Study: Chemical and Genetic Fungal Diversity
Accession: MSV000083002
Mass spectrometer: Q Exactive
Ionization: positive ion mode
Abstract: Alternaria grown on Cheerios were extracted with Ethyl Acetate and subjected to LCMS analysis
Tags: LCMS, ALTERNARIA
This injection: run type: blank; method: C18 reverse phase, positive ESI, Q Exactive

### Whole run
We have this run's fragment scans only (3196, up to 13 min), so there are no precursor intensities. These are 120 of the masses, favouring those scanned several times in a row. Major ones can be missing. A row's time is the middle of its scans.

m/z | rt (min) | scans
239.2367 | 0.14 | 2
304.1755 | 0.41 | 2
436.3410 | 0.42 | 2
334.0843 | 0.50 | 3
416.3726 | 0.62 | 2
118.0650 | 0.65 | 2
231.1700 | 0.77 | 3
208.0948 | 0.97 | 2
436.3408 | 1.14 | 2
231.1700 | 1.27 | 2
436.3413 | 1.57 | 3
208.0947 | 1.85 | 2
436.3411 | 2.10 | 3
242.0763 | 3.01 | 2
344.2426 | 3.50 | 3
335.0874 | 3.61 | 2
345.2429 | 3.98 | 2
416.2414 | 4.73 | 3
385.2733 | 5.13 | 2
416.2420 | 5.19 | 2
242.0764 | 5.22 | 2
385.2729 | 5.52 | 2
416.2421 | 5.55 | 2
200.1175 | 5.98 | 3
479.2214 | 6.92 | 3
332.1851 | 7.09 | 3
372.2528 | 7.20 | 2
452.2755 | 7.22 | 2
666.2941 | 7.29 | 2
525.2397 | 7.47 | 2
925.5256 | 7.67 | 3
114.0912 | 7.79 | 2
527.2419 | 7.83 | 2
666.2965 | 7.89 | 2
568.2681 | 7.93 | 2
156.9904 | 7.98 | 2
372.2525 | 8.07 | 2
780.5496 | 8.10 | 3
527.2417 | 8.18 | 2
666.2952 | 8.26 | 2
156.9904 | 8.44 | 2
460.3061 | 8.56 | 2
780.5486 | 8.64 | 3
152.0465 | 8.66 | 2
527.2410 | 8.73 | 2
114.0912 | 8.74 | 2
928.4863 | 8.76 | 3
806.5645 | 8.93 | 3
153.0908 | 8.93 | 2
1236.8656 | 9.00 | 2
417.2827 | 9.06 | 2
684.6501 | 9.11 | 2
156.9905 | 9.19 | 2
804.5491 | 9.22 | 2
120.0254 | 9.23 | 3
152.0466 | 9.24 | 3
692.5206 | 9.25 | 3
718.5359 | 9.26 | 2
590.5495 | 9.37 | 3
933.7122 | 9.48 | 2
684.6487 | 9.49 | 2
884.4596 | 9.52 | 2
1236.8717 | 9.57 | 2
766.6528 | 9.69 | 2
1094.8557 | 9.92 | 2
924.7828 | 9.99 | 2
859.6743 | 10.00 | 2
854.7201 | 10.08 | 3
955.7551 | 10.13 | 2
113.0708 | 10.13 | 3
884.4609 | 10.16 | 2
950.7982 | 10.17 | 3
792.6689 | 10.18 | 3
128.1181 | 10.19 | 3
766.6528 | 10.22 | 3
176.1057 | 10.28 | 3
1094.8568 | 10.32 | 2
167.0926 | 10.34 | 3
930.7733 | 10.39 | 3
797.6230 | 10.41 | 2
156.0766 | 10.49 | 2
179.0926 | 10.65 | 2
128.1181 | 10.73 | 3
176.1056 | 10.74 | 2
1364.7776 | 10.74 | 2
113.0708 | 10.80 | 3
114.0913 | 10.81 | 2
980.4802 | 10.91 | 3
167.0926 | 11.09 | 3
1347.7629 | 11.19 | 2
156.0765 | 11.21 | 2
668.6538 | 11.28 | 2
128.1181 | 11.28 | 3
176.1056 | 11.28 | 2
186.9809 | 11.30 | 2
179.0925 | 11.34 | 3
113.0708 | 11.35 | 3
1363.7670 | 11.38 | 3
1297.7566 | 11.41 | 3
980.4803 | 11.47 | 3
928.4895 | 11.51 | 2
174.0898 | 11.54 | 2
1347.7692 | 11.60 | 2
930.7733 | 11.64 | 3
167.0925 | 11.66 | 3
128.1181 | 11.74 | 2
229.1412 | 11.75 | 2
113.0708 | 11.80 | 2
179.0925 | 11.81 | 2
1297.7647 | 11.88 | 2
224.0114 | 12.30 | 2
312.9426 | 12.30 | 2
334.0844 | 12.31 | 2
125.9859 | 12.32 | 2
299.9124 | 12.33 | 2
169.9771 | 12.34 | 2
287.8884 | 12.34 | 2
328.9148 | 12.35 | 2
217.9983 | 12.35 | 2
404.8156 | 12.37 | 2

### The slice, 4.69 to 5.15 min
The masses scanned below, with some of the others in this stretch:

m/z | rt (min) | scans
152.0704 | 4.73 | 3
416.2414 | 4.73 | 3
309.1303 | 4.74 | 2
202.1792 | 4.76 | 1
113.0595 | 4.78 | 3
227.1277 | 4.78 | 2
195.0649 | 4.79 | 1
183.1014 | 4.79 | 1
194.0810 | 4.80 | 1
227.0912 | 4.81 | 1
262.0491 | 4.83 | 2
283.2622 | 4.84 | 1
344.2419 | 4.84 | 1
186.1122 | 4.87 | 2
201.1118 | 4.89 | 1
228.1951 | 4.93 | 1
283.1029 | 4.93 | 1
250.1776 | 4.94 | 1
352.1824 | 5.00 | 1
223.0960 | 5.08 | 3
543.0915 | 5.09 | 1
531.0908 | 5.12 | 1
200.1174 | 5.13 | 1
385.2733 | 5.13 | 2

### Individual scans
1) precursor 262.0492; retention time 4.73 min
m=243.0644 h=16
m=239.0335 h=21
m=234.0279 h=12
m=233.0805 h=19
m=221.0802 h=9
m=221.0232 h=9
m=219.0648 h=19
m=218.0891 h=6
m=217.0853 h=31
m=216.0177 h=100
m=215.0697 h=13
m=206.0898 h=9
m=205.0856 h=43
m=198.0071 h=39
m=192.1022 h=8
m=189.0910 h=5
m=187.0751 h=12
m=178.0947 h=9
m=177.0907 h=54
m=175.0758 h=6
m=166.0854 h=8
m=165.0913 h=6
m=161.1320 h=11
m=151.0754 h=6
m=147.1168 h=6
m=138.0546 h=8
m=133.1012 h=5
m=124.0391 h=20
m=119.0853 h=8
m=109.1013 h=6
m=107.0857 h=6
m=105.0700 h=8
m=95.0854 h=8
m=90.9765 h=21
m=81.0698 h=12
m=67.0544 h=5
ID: Reads as calcium adduct ion (CaC7H15N4O2Cl+). Confidence 0.64.

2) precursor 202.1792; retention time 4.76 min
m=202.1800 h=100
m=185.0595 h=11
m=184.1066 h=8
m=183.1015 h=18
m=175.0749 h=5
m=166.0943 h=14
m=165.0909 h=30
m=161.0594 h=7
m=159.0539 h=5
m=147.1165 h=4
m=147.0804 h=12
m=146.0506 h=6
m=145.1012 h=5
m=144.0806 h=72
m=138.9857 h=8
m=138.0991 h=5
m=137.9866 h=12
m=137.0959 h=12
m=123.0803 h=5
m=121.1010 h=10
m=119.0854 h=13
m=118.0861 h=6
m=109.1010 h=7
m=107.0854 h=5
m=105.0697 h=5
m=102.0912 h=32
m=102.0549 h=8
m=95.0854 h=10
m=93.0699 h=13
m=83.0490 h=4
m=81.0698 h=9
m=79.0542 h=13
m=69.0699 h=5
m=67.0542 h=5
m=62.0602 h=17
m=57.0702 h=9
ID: Ion formula probably C11H24NO2+. This scan alone may not settle the call.

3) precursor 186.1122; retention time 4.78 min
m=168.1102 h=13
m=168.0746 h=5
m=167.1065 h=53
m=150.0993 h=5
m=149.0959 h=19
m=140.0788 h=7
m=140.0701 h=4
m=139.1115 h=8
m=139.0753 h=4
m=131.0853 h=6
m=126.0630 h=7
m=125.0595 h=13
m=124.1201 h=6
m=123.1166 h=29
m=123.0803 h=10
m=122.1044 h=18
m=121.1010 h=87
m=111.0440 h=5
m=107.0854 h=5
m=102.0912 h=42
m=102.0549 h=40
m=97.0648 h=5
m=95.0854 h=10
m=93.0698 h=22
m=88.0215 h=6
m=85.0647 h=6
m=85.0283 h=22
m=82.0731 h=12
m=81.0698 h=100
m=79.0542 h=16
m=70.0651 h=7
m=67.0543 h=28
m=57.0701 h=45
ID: C9H16NO3+; most likely C9H15NO3 as [M+H]+. No structure assigned. This scan alone may not settle the call. Confidence 0.77.
Peak formulas, by exact mass: 57.0701 C4H9+; 67.0543 C5H7+; 70.0651 C4H8N+; 79.0542 C6H7+; 81.0698 C6H9+; 85.0283 C4H5O2+; 85.0647 C5H9O+; 93.0698 C7H9+ loss of C2H7NO3; 95.0854 C7H11+ loss of C2H5NO3; 97.0648 C6H9O+ loss of C3H7NO2; 102.0549 C4H8NO2+ loss of C5H8O; 102.0912 C5H12NO+ loss of C4H4O2; 107.0854 C8H11+ loss of CH5NO3; 111.0440 C6H7O2+ loss of C3H9NO; 123.0803 C8H11O+ loss of CH5NO2; 125.0595 C7H9O2+ loss of C2H7NO
Candidates for C9H15NO3 [M+H]+, with the chance of each: CC(=O)CC(=O)NC(=O)CC(C)C (in silico) (0.06); 2-methyl-N-(3-oxobutanoyl)butanamide, CCC(C)C(=O)NC(=O)CC(C)=O (0.05); N-(3-oxobutanoyl)pentanamide, CCCCC(=O)NC(=O)CC(C)=O (0.04); none of these (0.85)

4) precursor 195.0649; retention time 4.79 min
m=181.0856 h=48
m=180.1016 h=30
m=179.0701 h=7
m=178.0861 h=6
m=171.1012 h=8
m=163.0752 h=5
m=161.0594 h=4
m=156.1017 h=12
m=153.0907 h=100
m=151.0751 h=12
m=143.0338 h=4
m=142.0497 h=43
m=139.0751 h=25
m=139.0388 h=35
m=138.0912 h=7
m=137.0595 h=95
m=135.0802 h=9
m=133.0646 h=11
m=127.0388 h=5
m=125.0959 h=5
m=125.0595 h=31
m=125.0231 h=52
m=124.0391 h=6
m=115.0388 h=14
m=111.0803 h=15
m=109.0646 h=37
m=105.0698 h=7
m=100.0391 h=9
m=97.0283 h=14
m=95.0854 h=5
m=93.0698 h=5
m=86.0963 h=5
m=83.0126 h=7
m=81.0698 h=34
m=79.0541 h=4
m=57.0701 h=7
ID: C10H11O4+; most likely C10H10O4 as [M+H]+. No structure assigned. Confidence 0.80.
Peak formulas, by exact mass: 79.0541 C6H7+; 81.0698 C6H9+; 83.0126 C4H3O2+; 93.0698 C7H9+; 95.0854 C7H11+ loss of C3O4; 97.0283 C5H5O2+ loss of C5H6O2; 105.0698 C8H9+ loss of C2H2O4; 109.0646 C7H9O+ loss of C3H2O3; 111.0803 C7H11O+ loss of C3O3; 115.0388 C5H7O3+ loss of C5H4O; 125.0231 C6H5O3+ loss of C4H6O; 125.0595 C7H9O2+ loss of C3H2O2; 127.0388 C6H7O3+ loss of C4H4O; 133.0646 C9H9O+ loss of CH2O3; 137.0595 C8H9O2+ loss of C2H2O2; 139.0388 C7H7O3+ loss of C3H4O; 139.0751 C8H11O2+ loss of C2O2; 143.0338 C6H7O4+ loss of C4H4; 151.0751 C9H11O2+ loss of CO2

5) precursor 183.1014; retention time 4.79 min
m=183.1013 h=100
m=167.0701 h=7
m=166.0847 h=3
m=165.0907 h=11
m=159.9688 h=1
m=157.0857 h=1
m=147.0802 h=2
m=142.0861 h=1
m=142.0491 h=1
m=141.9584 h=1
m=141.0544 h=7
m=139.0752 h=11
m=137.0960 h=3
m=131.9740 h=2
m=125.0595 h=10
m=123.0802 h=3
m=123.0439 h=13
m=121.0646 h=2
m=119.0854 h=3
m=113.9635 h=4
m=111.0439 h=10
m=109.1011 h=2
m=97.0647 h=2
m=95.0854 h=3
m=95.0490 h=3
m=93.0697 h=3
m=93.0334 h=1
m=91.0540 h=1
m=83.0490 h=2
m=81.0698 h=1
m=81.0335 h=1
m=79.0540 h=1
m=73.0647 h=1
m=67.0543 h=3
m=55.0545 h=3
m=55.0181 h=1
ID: C10H15O3+; most likely C10H14O3 as [M+H]+. No structure assigned. Confidence 0.88.
Peak formulas, by exact mass: 55.0181 C3H3O+; 55.0545 C4H7+; 67.0543 C5H7+; 73.0647 C4H9O+; 79.0540 C6H7+; 81.0335 C5H5O+; 81.0698 C6H9+; 83.0490 C5H7O+; 91.0540 C7H7+ loss of C3H8O3; 93.0334 C6H5O+ loss of C4H10O2; 93.0697 C7H9+ loss of C3H6O3; 95.0490 C6H7O+ loss of C4H8O2; 95.0854 C7H11+ loss of C3H4O3; 97.0647 C6H9O+ loss of C4H6O2; 109.1011 C8H13+ loss of C2H2O3; 111.0439 C6H7O2+ loss of C4H8O; 119.0854 C9H11+ loss of CH2O2 + H2O; 121.0646 C8H9O+ loss of C2H6O2; 123.0439 C7H7O2+ loss of C3H8O; 123.0802 C8H11O+ loss of C2H4O2; 125.0595 C7H9O2+ loss of C3H6O; 137.0960 C9H13O+ loss of CH2O2; 139.0752 C8H11O2+ loss of C2H4O; 141.0544 C7H9O3+ loss of C3H6; 147.0802 C10H11O+ loss of 2 H2O; 157.0857 C8H13O3+ loss of C2H2; 165.0907 C10H13O2+ loss of H2O; 167.0701 C9H11O3+ loss of CH4; 183.1013 C10H15O3+ precursor

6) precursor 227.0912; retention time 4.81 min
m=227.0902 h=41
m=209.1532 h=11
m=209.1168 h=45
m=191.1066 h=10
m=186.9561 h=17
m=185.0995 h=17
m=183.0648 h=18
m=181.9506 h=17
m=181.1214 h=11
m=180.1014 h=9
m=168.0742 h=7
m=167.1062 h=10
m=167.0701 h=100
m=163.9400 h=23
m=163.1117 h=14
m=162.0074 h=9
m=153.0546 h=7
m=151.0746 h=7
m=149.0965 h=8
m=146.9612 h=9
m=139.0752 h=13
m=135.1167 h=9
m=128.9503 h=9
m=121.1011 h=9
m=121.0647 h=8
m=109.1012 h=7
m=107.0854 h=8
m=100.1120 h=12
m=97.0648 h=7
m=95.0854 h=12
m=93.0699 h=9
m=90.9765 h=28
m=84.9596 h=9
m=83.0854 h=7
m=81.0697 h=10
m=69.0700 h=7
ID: Ion formula probably C11H15O5+.

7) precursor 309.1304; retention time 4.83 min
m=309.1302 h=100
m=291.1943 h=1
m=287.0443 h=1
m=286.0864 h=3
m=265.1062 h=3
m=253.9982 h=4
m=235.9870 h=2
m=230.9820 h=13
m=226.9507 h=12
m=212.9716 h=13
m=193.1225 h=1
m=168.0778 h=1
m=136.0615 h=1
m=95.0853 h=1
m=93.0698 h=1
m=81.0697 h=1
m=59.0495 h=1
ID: Ion formula probably C14H22NaO6+. This scan alone may not settle the call.

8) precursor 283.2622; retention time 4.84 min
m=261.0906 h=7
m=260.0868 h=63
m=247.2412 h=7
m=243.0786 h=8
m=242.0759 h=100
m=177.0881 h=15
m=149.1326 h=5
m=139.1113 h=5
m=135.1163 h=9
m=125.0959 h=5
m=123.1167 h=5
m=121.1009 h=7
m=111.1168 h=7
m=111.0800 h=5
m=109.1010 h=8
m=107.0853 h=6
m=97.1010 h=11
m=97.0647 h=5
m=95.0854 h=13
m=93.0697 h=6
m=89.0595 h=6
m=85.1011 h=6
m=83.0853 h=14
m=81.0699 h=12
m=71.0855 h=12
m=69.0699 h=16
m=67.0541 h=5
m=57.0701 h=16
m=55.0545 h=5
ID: The ion is C18H35O2+. Some main peaks are unassigned, so the spectrum may be mixed.

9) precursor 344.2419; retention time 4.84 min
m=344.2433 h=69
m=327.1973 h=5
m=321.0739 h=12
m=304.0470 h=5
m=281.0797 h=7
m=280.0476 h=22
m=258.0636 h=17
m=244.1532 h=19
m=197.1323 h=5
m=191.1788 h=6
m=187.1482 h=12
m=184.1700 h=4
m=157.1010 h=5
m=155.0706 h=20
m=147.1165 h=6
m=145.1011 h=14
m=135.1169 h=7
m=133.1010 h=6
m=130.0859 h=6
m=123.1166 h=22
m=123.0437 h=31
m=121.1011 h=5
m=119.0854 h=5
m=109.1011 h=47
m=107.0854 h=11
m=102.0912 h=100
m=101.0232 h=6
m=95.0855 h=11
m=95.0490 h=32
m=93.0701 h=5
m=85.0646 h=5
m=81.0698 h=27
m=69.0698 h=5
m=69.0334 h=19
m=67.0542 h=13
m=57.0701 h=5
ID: Ion formula probably C18H34NO5+. Confidence 0.61.
Peak formulas, by exact mass: 57.0701 C4H9+; 67.0542 C5H7+; 69.0334 C4H5O+; 69.0698 C5H9+; 81.0698 C6H9+; 85.0646 C5H9O+; 93.0701 C7H9+; 95.0490 C6H7O+; 95.0855 C7H11+; 101.0232 C4H5O3+; 102.0912 C5H12NO+; 107.0854 C8H11+; 109.1011 C8H13+; 119.0854 C9H11+; 121.1011 C9H13+; 123.0437 C7H7O2+; 123.1166 C9H15+; 130.0859 C6H12NO2+; 133.1010 C10H13+; 135.1169 C10H15+; 145.1011 C11H13+; 147.1165 C11H15+; 155.0706 C8H11O3+; 157.1010 C12H13+; 184.1700 C11H22NO+; 187.1482 C14H19+; 191.1788 C14H23+; 197.1323 C15H17+; 244.1532 C12H22NO4+; 344.2433 C18H34NO5+ precursor

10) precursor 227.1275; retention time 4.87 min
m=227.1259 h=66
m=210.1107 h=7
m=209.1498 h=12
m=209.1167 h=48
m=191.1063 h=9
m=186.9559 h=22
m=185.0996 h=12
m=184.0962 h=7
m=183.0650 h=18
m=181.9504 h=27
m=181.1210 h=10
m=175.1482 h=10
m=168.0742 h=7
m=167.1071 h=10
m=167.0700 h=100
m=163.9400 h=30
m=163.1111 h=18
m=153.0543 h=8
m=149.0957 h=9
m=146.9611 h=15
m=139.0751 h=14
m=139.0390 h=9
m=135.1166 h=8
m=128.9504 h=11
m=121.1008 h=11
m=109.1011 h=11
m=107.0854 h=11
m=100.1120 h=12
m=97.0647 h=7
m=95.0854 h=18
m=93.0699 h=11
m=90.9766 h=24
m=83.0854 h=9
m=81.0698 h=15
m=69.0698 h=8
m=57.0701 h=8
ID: Mass differences fit H2O to 209.1167, CH2O2 + H2O to 163.1111, C5H8O4 to 95.0854, C6H10O4 to 81.0698. Low-mass fragments fit 163.1111 C11H15O+, 153.0543 C8H9O3+, 149.0957 C10H13O+, 139.0390 C7H7O3+, 135.1166 C10H15+, 121.1008 C9H13+, 109.1011 C8H13+, 107.0854 C8H11+, 97.0647 C6H9O+, 95.0854 C7H11+, 93.0699 C7H9+, 83.0854 C6H11+, 81.0698 C6H9+, 69.0698 C5H9+, 57.0701 C4H9+. No confident formula. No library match.

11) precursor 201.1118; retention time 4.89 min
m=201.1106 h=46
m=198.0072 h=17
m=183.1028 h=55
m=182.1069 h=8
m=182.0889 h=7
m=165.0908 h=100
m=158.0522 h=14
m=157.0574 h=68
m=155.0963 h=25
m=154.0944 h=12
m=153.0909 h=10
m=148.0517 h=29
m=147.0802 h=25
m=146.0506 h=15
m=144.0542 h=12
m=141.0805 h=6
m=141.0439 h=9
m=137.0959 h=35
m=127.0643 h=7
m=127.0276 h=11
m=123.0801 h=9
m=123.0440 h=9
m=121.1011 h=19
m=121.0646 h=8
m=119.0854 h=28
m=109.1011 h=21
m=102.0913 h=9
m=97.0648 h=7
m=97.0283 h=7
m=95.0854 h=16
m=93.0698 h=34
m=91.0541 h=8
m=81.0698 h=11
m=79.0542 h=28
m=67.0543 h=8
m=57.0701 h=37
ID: C10H17O4+; most likely C10H16O4 as [M+H]+. No structure assigned. Confidence 0.79.
Peak formulas, by exact mass: 57.0701 C4H9+; 67.0543 C5H7+; 79.0542 C6H7+; 81.0698 C6H9+; 91.0541 C7H7+; 93.0698 C7H9+; 95.0854 C7H11+; 97.0283 C5H5O2+; 97.0648 C6H9O+; 109.1011 C8H13+ loss of C2H4O4; 119.0854 C9H11+; 121.0646 C8H9O+; 121.1011 C9H13+ loss of CH4O4; 123.0440 C7H7O2+; 123.0801 C8H11O+ loss of C2H6O3; 137.0959 C9H13O+ loss of CH2O2 + H2O; 147.0802 C10H11O+ loss of 3 H2O; 153.0909 C9H13O2+ loss of CH4O2; 165.0908 C10H13O2+ loss of 2 H2O; 201.1106 C10H17O4+ precursor

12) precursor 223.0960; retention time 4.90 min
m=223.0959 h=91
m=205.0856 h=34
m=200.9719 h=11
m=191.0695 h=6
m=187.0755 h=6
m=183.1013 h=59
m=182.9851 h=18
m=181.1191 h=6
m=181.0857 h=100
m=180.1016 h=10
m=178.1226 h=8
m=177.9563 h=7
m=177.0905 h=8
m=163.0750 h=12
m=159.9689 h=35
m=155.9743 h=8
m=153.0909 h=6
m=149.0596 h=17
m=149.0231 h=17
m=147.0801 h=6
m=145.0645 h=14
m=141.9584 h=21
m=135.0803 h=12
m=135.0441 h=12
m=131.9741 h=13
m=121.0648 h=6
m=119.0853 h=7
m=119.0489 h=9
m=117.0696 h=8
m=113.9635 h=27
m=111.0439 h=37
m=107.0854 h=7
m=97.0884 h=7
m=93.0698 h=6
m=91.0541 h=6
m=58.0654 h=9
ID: C12H15O4+; most likely C12H14O4 as [M+H]+. No structure assigned. Confidence 0.88.
Peak formulas, by exact mass: 91.0541 C7H7+; 93.0698 C7H9+; 107.0854 C8H11+; 111.0439 C6H7O2+; 117.0696 C9H9+; 119.0489 C8H7O+; 119.0853 C9H11+; 121.0648 C8H9O+; 135.0441 C8H7O2+ loss of C4H8O2; 135.0803 C9H11O+ loss of C3H4O3; 145.0645 C10H9O+ loss of C2H6O3; 147.0801 C10H11O+ loss of C2H4O3; 149.0231 C8H5O3+ loss of C4H10O; 149.0596 C9H9O2+ loss of C3H6O2; 153.0909 C9H13O2+ loss of C3H2O2; 163.0750 C10H11O2+ loss of C2H4O2; 177.0905 C11H13O2+ loss of CH2O2; 181.0857 C10H13O3+ loss of C2H2O; 187.0755 C12H11O2+ loss of 2 H2O; 191.0695 C11H11O3+ loss of CH4O; 205.0856 C12H13O3+ loss of H2O; 223.0959 C12H15O4+ precursor

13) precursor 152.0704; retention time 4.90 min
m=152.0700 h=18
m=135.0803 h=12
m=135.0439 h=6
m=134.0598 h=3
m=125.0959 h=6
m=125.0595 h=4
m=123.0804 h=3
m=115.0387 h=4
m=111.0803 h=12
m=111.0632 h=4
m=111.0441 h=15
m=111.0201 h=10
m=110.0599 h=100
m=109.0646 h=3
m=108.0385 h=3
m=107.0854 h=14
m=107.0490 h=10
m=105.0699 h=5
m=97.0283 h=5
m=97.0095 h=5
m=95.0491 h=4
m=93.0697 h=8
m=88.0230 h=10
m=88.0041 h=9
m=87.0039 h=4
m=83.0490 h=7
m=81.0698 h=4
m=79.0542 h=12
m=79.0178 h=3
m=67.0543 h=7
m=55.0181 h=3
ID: C8H10NO2+; most likely C8H9NO2 as [M+H]+. No structure assigned. Confidence 0.82.
Peak formulas, by exact mass: 67.0543 C5H7+ loss of C3H3NO2; 79.0542 C6H7+ loss of C2H3NO2; 81.0698 C6H9+ loss of C2HNO2; 83.0490 C5H7O+ loss of C3H3NO; 93.0697 C7H9+ loss of CHNO2; 97.0283 C5H5O2+ loss of C3H5N; 107.0490 C7H7O+ loss of CH3NO; 110.0599 C6H8NO+ loss of C2H2O; 111.0441 C6H7O2+ loss of C2H3N; 125.0595 C7H9O2+ loss of HCN; 135.0439 C8H7O2+ loss of NH3; 152.0700 C8H10NO2+ precursor
Candidates for C8H9NO2 [M+H]+, with the chance of each: Acetaminophen, CC(=O)Nc1ccc(O)cc1 (0.49); 3-Acetamidophenol, CC(=O)Nc1cccc(O)c1 (0.13); N-(6-oxocyclohexa-1,4-dien-1-yl)acetamide, CC(=O)NC1=CCC=CC1=O (0.03); none of these (0.35)

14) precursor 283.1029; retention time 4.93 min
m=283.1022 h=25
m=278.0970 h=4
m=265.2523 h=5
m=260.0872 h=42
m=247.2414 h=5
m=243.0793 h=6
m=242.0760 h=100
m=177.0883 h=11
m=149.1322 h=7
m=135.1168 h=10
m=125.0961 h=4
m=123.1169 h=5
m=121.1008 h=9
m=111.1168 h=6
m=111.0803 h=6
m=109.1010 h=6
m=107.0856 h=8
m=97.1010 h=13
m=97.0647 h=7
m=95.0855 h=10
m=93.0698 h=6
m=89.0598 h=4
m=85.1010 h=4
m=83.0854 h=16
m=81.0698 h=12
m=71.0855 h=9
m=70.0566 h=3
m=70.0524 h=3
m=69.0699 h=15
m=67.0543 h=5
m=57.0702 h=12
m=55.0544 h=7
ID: Low-mass fragments fit 83.0854 C6H11+, 81.0698 C6H9+, 71.0855 C5H11+, 69.0699 C5H9+, 57.0702 C4H9+, 55.0544 C4H7+. No confident formula. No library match.

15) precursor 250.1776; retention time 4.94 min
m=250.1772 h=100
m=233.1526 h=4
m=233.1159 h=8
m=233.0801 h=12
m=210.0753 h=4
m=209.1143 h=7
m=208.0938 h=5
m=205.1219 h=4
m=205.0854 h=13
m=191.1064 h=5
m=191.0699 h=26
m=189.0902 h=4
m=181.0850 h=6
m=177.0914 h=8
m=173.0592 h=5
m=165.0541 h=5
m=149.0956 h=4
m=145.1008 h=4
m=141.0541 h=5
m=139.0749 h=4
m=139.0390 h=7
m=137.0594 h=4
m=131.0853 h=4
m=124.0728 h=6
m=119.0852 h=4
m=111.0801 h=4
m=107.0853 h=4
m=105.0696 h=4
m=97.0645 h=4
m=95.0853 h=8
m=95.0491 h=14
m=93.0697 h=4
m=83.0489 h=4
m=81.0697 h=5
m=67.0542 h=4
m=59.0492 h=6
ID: The ion is C13H25NNaO2+. Another ion of the same compound would help confirm this.

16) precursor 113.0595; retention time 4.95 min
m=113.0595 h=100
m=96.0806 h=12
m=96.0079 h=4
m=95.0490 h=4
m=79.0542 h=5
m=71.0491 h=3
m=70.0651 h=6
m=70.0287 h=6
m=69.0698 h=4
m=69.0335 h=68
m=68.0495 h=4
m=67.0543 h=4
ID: [M+H-H2O]+ of C6H10O3; best candidate, uncertain: (Hydroxyethyl)methacrylate, C=C(C)C(=O)OCCO. Confidence 0.67.
Peak formulas, by exact mass: 67.0543 C5H7+ loss of CH2O2; 69.0335 C4H5O+ loss of C2H4O; 69.0698 C5H9+ loss of CO2; 95.0490 C6H7O+ loss of H2O; 113.0595 C6H9O2+ precursor
Candidates for C6H10O3 [M+H-H2O]+, with the chance of each: (Hydroxyethyl)methacrylate, C=C(C)C(=O)OCCO (0.67); none of these (0.33)

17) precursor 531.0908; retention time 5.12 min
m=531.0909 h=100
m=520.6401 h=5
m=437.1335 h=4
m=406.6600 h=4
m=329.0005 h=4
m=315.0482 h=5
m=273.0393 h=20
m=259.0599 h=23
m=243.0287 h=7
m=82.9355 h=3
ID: Ion formula probably C28H19O11+. This scan alone may not settle the call. Confidence 0.84.
Peak formulas, by exact mass: 243.0287 C13H7O5+; 259.0599 C14H11O5+; 273.0393 C14H9O6+; 531.0909 C28H19O11+ precursor
Candidates for C28H18O11 [M+H]+, with the chance of each: dialtenuisol, COc1cc(O)c2c(=O)oc3c(-c4c(O)cc5c(c4O)c(=O)oc4cc(O)cc(C)c45)c(O)c(O)cc3c2c1 (0.14); none of these (0.86)

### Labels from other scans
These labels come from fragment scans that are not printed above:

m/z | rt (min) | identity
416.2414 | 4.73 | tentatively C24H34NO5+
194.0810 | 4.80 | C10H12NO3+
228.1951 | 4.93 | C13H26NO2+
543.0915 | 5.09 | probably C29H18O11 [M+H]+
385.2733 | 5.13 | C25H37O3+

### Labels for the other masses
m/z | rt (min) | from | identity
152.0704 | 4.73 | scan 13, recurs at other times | probably C8H9NO2 [M+H]+ (perhaps background, or a peak's tail)
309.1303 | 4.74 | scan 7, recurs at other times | tentatively C14H22NaO6+ (perhaps background, or a peak's tail)
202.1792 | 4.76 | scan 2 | tentatively C11H24NO2+
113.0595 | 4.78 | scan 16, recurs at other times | tentatively (Hydroxyethyl)methacrylate, C6H10O3 [M+H-H2O]+, usually a lab contaminant (perhaps background, or a peak's tail)
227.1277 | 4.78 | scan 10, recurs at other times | unassigned (perhaps background, or a peak's tail)
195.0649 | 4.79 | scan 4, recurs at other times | probably C10H10O4 [M+H]+ (perhaps background, or a peak's tail)
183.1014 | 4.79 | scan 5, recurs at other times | probably C10H14O3 [M+H]+ (perhaps background, or a peak's tail)
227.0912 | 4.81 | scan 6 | tentatively C11H15O5+
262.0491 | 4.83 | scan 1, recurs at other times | probably a calcium adduct ion (perhaps background, or a peak's tail)
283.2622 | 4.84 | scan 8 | probably C18H35O2+ (the spectrum may be mixed)
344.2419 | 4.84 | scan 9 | tentatively C18H34NO5+
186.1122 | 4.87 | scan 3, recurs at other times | probably C9H15NO3 [M+H]+ (perhaps background, or a peak's tail)
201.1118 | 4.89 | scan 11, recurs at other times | probably C10H16O4 [M+H]+ (perhaps background, or a peak's tail)
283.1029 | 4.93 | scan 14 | unassigned
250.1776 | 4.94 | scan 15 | probably C13H25NNaO2+
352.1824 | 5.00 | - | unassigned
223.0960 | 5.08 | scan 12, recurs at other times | probably C12H14O4 [M+H]+ (perhaps background, or a peak's tail)
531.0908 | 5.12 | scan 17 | tentatively C28H19O11+
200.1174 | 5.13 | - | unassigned